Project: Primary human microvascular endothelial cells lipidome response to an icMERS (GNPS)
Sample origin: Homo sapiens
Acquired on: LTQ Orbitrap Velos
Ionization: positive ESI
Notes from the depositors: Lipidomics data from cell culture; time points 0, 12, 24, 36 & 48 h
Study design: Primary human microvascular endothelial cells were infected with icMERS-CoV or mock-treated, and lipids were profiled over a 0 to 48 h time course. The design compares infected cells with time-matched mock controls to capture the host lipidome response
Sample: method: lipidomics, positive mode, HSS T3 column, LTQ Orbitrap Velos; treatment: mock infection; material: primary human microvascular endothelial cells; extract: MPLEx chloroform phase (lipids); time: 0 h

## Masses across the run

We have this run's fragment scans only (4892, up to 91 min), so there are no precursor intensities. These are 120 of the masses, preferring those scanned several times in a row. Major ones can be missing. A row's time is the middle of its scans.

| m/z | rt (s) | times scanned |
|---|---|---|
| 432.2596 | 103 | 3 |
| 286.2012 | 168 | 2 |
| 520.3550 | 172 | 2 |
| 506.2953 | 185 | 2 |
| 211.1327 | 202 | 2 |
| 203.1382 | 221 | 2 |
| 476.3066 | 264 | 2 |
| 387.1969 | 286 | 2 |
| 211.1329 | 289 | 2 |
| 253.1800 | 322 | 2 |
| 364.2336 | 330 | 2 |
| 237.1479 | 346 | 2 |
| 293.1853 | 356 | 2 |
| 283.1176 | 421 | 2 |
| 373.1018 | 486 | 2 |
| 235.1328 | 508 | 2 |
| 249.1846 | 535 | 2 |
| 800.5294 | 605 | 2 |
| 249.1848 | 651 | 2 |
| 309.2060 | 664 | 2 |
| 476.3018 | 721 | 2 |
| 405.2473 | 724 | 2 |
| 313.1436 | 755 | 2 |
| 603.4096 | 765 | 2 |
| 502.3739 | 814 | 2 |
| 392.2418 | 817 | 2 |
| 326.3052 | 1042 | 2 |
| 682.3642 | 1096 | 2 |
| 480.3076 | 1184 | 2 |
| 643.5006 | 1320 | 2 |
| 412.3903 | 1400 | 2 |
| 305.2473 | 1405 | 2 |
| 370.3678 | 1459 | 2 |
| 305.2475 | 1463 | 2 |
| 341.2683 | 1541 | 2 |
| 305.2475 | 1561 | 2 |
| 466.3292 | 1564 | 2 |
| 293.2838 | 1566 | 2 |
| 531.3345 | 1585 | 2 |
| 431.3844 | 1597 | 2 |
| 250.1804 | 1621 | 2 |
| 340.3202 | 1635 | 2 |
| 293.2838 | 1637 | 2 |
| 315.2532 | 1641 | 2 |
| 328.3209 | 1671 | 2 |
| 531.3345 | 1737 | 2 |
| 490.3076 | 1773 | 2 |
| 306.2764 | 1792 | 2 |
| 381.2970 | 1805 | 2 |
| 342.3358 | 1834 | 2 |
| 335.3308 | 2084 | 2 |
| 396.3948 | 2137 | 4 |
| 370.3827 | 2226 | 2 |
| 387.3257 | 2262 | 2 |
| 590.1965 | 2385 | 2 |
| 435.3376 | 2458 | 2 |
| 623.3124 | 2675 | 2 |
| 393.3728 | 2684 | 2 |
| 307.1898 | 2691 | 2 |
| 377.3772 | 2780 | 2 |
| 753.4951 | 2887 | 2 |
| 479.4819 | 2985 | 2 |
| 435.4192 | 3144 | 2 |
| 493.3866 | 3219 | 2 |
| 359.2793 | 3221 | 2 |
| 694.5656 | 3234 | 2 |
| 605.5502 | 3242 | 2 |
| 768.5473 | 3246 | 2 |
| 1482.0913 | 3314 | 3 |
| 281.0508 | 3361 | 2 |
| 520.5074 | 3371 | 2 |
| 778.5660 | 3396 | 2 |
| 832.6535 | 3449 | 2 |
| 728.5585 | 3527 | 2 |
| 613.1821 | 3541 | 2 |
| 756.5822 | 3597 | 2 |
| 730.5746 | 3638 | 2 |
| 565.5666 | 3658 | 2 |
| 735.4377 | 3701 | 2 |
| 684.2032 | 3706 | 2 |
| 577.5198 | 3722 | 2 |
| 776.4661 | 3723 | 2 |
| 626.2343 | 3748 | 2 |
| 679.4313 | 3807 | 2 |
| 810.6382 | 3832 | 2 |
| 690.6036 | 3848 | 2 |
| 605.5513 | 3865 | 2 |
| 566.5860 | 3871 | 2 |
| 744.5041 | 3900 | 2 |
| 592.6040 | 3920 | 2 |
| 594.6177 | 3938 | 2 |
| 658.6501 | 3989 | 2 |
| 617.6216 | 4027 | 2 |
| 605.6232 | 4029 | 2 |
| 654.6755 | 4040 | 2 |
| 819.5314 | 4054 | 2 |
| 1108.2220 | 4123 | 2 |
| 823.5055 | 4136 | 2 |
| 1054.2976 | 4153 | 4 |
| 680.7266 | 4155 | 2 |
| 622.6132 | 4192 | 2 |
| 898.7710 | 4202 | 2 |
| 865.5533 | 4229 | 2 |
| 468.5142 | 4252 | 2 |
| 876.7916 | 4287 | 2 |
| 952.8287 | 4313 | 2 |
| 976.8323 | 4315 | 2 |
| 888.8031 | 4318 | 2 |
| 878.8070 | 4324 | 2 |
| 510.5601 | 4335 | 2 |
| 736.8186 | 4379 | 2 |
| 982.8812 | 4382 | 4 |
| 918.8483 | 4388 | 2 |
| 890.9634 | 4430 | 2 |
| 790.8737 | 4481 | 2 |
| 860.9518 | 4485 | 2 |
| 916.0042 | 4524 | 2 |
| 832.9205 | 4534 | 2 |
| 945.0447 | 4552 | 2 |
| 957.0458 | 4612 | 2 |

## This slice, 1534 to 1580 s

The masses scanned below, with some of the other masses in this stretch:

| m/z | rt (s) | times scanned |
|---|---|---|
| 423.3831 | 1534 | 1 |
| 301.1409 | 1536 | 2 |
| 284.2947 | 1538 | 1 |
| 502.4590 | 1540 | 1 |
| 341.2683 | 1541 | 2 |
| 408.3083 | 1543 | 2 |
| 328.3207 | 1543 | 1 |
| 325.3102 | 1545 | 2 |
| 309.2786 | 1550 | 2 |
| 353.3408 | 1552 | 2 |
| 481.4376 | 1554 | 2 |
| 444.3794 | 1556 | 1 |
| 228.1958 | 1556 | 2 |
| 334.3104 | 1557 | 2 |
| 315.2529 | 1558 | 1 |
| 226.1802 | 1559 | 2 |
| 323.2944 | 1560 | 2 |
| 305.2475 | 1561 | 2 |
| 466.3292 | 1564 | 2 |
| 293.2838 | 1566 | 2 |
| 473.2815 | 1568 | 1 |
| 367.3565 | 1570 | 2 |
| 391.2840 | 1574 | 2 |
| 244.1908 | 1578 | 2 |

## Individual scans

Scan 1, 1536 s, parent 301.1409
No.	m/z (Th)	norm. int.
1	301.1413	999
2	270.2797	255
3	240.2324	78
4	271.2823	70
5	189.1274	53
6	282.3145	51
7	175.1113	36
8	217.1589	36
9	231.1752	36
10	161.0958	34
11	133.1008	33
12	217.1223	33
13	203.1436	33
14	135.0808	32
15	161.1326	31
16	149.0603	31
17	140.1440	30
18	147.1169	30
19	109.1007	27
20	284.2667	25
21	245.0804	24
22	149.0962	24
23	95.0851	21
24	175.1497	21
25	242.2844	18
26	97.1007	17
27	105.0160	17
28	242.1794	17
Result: Best ion formula, uncertain: C16H22NaO4+. The call may need more than this one scan.

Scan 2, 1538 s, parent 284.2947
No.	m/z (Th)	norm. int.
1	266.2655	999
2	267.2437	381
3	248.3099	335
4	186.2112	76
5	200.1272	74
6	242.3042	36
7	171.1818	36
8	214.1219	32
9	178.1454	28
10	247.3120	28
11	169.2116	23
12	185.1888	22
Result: Best ion formula, uncertain: C18H38NO+. Much of the strong signal is not assigned to this ion.

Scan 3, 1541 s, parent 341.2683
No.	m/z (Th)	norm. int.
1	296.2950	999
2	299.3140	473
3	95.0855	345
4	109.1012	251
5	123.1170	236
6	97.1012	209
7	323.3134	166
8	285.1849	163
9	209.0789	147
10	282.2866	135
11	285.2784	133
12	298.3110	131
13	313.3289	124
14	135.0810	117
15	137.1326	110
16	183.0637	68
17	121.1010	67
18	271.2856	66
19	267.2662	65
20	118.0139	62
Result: Best ion formula, uncertain: C20H37O4+. This scan alone may not settle the call.

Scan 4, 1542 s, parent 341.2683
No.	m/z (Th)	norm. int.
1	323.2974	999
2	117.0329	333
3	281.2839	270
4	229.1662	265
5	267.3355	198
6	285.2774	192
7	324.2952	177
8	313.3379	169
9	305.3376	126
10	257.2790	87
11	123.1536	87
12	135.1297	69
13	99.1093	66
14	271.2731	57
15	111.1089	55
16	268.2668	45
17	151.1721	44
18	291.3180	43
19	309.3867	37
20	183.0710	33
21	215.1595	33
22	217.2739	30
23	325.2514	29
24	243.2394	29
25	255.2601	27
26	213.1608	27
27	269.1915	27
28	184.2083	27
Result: Best ion formula, uncertain: C20H37O4+. This scan alone may not settle the call. Much of the strong signal is not assigned to this ion.

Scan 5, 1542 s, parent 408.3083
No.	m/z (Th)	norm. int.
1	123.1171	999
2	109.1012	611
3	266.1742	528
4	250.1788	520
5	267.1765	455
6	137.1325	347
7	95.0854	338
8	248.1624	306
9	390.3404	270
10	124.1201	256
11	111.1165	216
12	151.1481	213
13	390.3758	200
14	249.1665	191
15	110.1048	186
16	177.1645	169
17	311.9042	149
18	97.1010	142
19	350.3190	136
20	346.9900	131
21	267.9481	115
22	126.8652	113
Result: By mass alone: 151.1481 C11H19+, 137.1325 C10H17+, 123.1171 C9H15+, 111.1165 C8H15+, 109.1012 C8H13+, 97.1010 C7H13+, 95.0854 C7H11+.

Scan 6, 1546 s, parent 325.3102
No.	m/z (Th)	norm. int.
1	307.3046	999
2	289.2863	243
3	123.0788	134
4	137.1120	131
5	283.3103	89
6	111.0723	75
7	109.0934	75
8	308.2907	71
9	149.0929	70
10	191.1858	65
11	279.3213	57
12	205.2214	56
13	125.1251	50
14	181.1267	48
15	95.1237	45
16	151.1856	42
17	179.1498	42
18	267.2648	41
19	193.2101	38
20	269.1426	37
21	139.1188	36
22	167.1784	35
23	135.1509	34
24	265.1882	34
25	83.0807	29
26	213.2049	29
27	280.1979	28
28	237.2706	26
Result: The ion is C21H41O2+. This scan alone may not settle the call. Much of the strong signal is not assigned to this ion.

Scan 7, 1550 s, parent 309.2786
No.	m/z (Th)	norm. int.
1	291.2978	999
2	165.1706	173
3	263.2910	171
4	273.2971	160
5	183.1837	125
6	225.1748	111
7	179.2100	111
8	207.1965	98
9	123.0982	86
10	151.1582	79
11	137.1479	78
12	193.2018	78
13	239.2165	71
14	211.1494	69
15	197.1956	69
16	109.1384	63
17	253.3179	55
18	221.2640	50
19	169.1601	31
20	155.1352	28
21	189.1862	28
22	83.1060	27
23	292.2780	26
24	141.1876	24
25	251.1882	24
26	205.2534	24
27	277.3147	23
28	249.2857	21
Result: Best ion formula, uncertain: C20H37O2+. Much of the strong signal is not assigned to this ion.

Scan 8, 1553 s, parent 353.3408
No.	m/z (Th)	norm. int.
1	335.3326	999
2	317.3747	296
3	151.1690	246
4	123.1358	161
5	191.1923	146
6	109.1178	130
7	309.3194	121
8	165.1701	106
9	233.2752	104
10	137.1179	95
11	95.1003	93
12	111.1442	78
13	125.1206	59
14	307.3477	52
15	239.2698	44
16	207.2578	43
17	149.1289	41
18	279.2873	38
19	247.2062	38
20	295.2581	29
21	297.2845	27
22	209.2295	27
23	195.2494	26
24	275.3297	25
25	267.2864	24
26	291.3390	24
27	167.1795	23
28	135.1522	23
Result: Best ion formula, uncertain: C23H45O2+. Much of the strong signal is not assigned to this ion.

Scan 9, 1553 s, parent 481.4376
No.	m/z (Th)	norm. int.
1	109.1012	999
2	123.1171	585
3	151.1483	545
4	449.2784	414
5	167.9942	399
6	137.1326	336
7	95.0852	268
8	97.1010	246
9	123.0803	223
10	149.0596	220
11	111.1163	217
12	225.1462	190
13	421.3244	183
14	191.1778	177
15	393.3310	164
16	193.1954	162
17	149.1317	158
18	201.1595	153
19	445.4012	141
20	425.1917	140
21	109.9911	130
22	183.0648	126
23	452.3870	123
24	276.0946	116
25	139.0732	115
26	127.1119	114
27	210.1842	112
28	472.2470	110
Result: Formula candidates: C29H57N2O3+ 0.73. If right, neutral C29H56N2O3, [M+H]+. If C29H57N2O3+: assigned product ions: 201.1595 C10H21N2O2+, 193.1954 C14H25+, 151.1483 C11H19+, 149.1317 C11H17+, 149.0596 C9H9O2+, 137.1326 C10H17+, 127.1119 C8H15O+, 123.1171 C9H15+, 123.0803 C8H11O+, 111.1163 C8H15+, 109.1012 C8H13+, 97.1010 C7H13+, 95.0852 C7H11+.

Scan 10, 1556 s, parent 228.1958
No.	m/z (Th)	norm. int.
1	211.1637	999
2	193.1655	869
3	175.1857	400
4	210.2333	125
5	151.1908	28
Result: The ion is C13H26NO2+. This scan alone may not settle the call. Much of the strong signal is not assigned to this ion.

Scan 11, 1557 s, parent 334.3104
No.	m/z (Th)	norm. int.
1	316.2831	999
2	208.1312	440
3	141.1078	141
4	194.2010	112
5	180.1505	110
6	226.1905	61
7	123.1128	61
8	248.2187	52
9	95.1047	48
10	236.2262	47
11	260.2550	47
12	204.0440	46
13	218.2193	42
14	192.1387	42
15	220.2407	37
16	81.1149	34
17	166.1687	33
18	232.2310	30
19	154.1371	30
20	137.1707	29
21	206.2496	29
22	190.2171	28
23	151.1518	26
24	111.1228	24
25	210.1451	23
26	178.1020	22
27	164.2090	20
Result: The ion is C22H40NO+. This scan alone may not settle the call. Much of the strong signal is not assigned to this ion.

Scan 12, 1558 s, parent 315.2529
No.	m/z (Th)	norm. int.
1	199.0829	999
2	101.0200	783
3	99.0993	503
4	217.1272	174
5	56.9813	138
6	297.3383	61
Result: Best ion formula, uncertain: C18H35O4+. This scan alone may not settle the call. Much of the strong signal is not assigned to this ion.

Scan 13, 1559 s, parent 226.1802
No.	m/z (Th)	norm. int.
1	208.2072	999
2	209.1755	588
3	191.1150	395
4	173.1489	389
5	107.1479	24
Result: The ion is C13H24NO2+. This scan alone may not settle the call. Much of the strong signal is not assigned to this ion.

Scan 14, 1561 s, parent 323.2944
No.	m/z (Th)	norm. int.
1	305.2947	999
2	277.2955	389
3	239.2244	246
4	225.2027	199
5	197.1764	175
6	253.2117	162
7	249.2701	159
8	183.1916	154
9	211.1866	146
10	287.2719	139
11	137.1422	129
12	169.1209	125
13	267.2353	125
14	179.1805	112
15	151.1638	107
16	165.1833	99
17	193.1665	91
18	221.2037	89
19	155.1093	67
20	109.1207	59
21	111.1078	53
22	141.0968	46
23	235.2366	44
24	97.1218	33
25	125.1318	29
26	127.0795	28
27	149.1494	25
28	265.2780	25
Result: The ion is C21H39O2+. This scan alone may not settle the call. Much of the strong signal is not assigned to this ion.

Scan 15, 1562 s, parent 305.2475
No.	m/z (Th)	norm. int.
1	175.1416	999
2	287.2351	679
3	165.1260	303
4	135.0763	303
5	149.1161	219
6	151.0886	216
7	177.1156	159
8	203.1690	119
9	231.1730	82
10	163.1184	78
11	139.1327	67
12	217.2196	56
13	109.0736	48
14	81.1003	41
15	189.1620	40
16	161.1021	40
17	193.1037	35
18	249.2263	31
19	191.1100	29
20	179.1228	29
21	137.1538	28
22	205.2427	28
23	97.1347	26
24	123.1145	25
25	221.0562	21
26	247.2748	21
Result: Best ion formula, uncertain: C20H33O2+. This scan alone may not settle the call. Much of the strong signal is not assigned to this ion.

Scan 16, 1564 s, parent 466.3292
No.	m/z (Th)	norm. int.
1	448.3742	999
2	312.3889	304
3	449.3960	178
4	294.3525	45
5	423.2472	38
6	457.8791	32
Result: The ion is C23H49NO6P+. This scan alone may not settle the call. Much of the strong signal is not assigned to this ion.

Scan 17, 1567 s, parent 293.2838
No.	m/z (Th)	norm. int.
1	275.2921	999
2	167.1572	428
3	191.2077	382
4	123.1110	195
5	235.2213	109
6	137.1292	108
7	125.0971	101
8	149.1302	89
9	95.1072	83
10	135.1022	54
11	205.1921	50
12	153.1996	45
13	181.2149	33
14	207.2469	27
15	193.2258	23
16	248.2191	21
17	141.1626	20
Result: The ion is C20H37O+. This scan alone may not settle the call. Much of the strong signal is not assigned to this ion.

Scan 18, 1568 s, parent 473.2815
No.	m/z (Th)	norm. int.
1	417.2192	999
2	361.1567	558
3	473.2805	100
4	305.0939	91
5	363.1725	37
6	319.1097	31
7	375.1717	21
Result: Likely formula C28H41O4P ([M+H]+, ion C28H42O4P+). Class: Organic phosphoric acids and derivatives.
Peaks: 305.0939 C16H18O4P+; 361.1567 C20H26O4P+; 417.2192 C24H34O4P+; 473.2805 precursor
Ranked candidates for C28H41O4P [M+H]+: 0.49 CC(C)(C)c1cc2c(c(C(C)(C)C)c1)OP(=O)(O)Oc1c-2cc(C(C)(C)C)cc1C(C)(C)C; 0.03 CCCc1cc2c(c(C(C)(C)C)c1)OP(=O)(O)Oc1c(cc(CCC)cc1C(C)(C)C)CC2; 0.48 not listed

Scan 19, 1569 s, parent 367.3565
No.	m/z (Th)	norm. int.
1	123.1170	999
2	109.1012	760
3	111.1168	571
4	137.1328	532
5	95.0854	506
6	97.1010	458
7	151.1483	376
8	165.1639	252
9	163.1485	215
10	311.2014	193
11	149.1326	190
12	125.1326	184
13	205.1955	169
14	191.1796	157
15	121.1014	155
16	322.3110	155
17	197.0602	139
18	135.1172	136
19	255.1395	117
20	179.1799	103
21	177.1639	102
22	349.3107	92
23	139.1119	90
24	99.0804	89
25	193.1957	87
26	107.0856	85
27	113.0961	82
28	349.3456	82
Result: Likely formula C24H46O2 ([M+H]+, ion C24H47O2+).
Peaks: 95.0854 C7H11+; 97.1010 C7H13+; 99.0804 C6H11O+; 107.0856 C8H11+; 109.1012 C8H13+; 111.1168 C8H15+; 113.0961 C7H13O+; 121.1014 C9H13+; 123.1170 C9H15+; 125.1326 C9H17+; 135.1172 C10H15+; 137.1328 C10H17+; 139.1119 C9H15O+; 149.1326 C11H17+; 151.1483 C11H19+; 163.1485 C12H19+; 165.1639 C12H21+; 177.1639 C13H21+; 179.1799 C13H23+; 191.1796 C14H23+; 193.1957 C14H25+; 349.3456 C24H45O+

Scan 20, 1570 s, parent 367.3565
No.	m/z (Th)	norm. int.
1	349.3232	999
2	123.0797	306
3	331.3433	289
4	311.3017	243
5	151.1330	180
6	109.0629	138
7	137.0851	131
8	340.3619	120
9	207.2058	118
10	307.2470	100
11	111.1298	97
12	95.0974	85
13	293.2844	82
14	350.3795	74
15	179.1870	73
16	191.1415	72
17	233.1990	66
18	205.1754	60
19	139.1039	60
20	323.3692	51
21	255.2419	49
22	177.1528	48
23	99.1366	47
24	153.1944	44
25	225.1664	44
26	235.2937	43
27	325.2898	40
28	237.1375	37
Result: Best ion formula, uncertain: C24H47O2+. Much of the strong signal is not assigned to this ion.

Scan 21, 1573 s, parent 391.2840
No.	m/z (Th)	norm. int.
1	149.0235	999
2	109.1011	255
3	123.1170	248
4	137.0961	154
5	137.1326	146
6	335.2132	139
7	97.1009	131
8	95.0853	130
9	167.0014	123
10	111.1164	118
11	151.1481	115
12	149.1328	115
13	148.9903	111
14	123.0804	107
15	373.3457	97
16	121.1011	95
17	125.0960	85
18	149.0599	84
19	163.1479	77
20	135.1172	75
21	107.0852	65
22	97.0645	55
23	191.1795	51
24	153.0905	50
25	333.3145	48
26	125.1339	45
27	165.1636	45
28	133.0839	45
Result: Likely formula C24H38O4 ([M+H]+, ion C24H39O4+).
Peaks: 95.0853 C7H11+; 97.0645 C6H9O+; 97.1009 C7H13+; 107.0852 C8H11+; 109.1011 C8H13+; 111.1164 C8H15+; 121.1011 C9H13+; 123.0804 C8H11O+; 123.1170 C9H15+; 125.0960 C8H13O+; 135.1172 C10H15+; 137.0961 C9H13O+; 137.1326 C10H17+; 149.0235 C8H5O3+; 149.0599 C9H9O2+; 149.1328 C11H17+; 151.1481 C11H19+; 153.0905 C9H13O2+; 163.1479 C12H19+; 165.1636 C12H21+; 191.1795 C14H23+

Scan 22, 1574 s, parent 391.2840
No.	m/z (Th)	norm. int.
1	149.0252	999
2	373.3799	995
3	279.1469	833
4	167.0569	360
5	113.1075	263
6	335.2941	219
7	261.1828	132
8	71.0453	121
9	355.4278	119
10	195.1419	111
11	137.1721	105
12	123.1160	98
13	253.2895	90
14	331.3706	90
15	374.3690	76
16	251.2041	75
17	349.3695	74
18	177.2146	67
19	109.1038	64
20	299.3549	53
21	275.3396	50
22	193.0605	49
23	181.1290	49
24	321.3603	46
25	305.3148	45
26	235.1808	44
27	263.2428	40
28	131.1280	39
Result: The ion is C24H39O4+. This scan alone may not settle the call. Much of the strong signal is not assigned to this ion.

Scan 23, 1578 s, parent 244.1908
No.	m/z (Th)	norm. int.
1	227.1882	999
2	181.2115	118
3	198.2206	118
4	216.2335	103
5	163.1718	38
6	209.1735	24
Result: Best ion formula, uncertain: C13H26NO3+.

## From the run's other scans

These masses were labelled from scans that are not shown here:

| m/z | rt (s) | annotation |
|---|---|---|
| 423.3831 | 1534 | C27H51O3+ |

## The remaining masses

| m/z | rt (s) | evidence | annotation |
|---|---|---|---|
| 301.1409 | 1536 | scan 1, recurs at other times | tentatively C16H22NaO4+ (perhaps background, or a peak's tail) |
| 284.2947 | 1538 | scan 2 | tentatively C18H38NO+ (the spectrum may be mixed) |
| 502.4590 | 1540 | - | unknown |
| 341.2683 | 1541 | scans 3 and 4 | tentatively C20H37O4+ |
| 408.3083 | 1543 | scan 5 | unknown |
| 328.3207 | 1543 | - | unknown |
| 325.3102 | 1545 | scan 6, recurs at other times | probably C21H41O2+ (the spectrum may be mixed) (perhaps background, or a peak's tail) |
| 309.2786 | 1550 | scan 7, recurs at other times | tentatively C20H37O2+ (the spectrum may be mixed) (perhaps background, or a peak's tail) |
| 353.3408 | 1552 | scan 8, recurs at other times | tentatively C23H45O2+ (the spectrum may be mixed) (perhaps background, or a peak's tail) |
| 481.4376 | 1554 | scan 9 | unknown |
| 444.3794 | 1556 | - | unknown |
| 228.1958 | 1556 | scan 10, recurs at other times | probably C13H26NO2+ (the spectrum may be mixed) (perhaps background, or a peak's tail) |
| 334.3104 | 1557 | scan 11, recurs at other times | probably C22H40NO+ (the spectrum may be mixed) (perhaps background, or a peak's tail) |
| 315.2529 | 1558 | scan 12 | tentatively C18H35O4+ (the spectrum may be mixed) |
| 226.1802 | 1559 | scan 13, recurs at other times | probably C13H24NO2+ (the spectrum may be mixed) (perhaps background, or a peak's tail) |
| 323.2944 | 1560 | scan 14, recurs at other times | probably C21H39O2+ (the spectrum may be mixed) (perhaps background, or a peak's tail) |
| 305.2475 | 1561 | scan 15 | tentatively C20H33O2+ (the spectrum may be mixed) |
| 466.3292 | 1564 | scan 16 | probably C23H49NO6P+ (the spectrum may be mixed) |
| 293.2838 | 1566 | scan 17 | probably C20H37O+ (the spectrum may be mixed) |
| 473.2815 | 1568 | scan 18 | probably C28H41O4P [M+H]+ |
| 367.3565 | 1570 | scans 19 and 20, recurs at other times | probably C24H46O2 [M+H]+ (perhaps background, or a peak's tail) |
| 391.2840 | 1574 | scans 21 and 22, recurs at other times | probably C24H38O4 [M+H]+ (perhaps background, or a peak's tail) |
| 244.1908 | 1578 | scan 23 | tentatively C13H26NO3+ |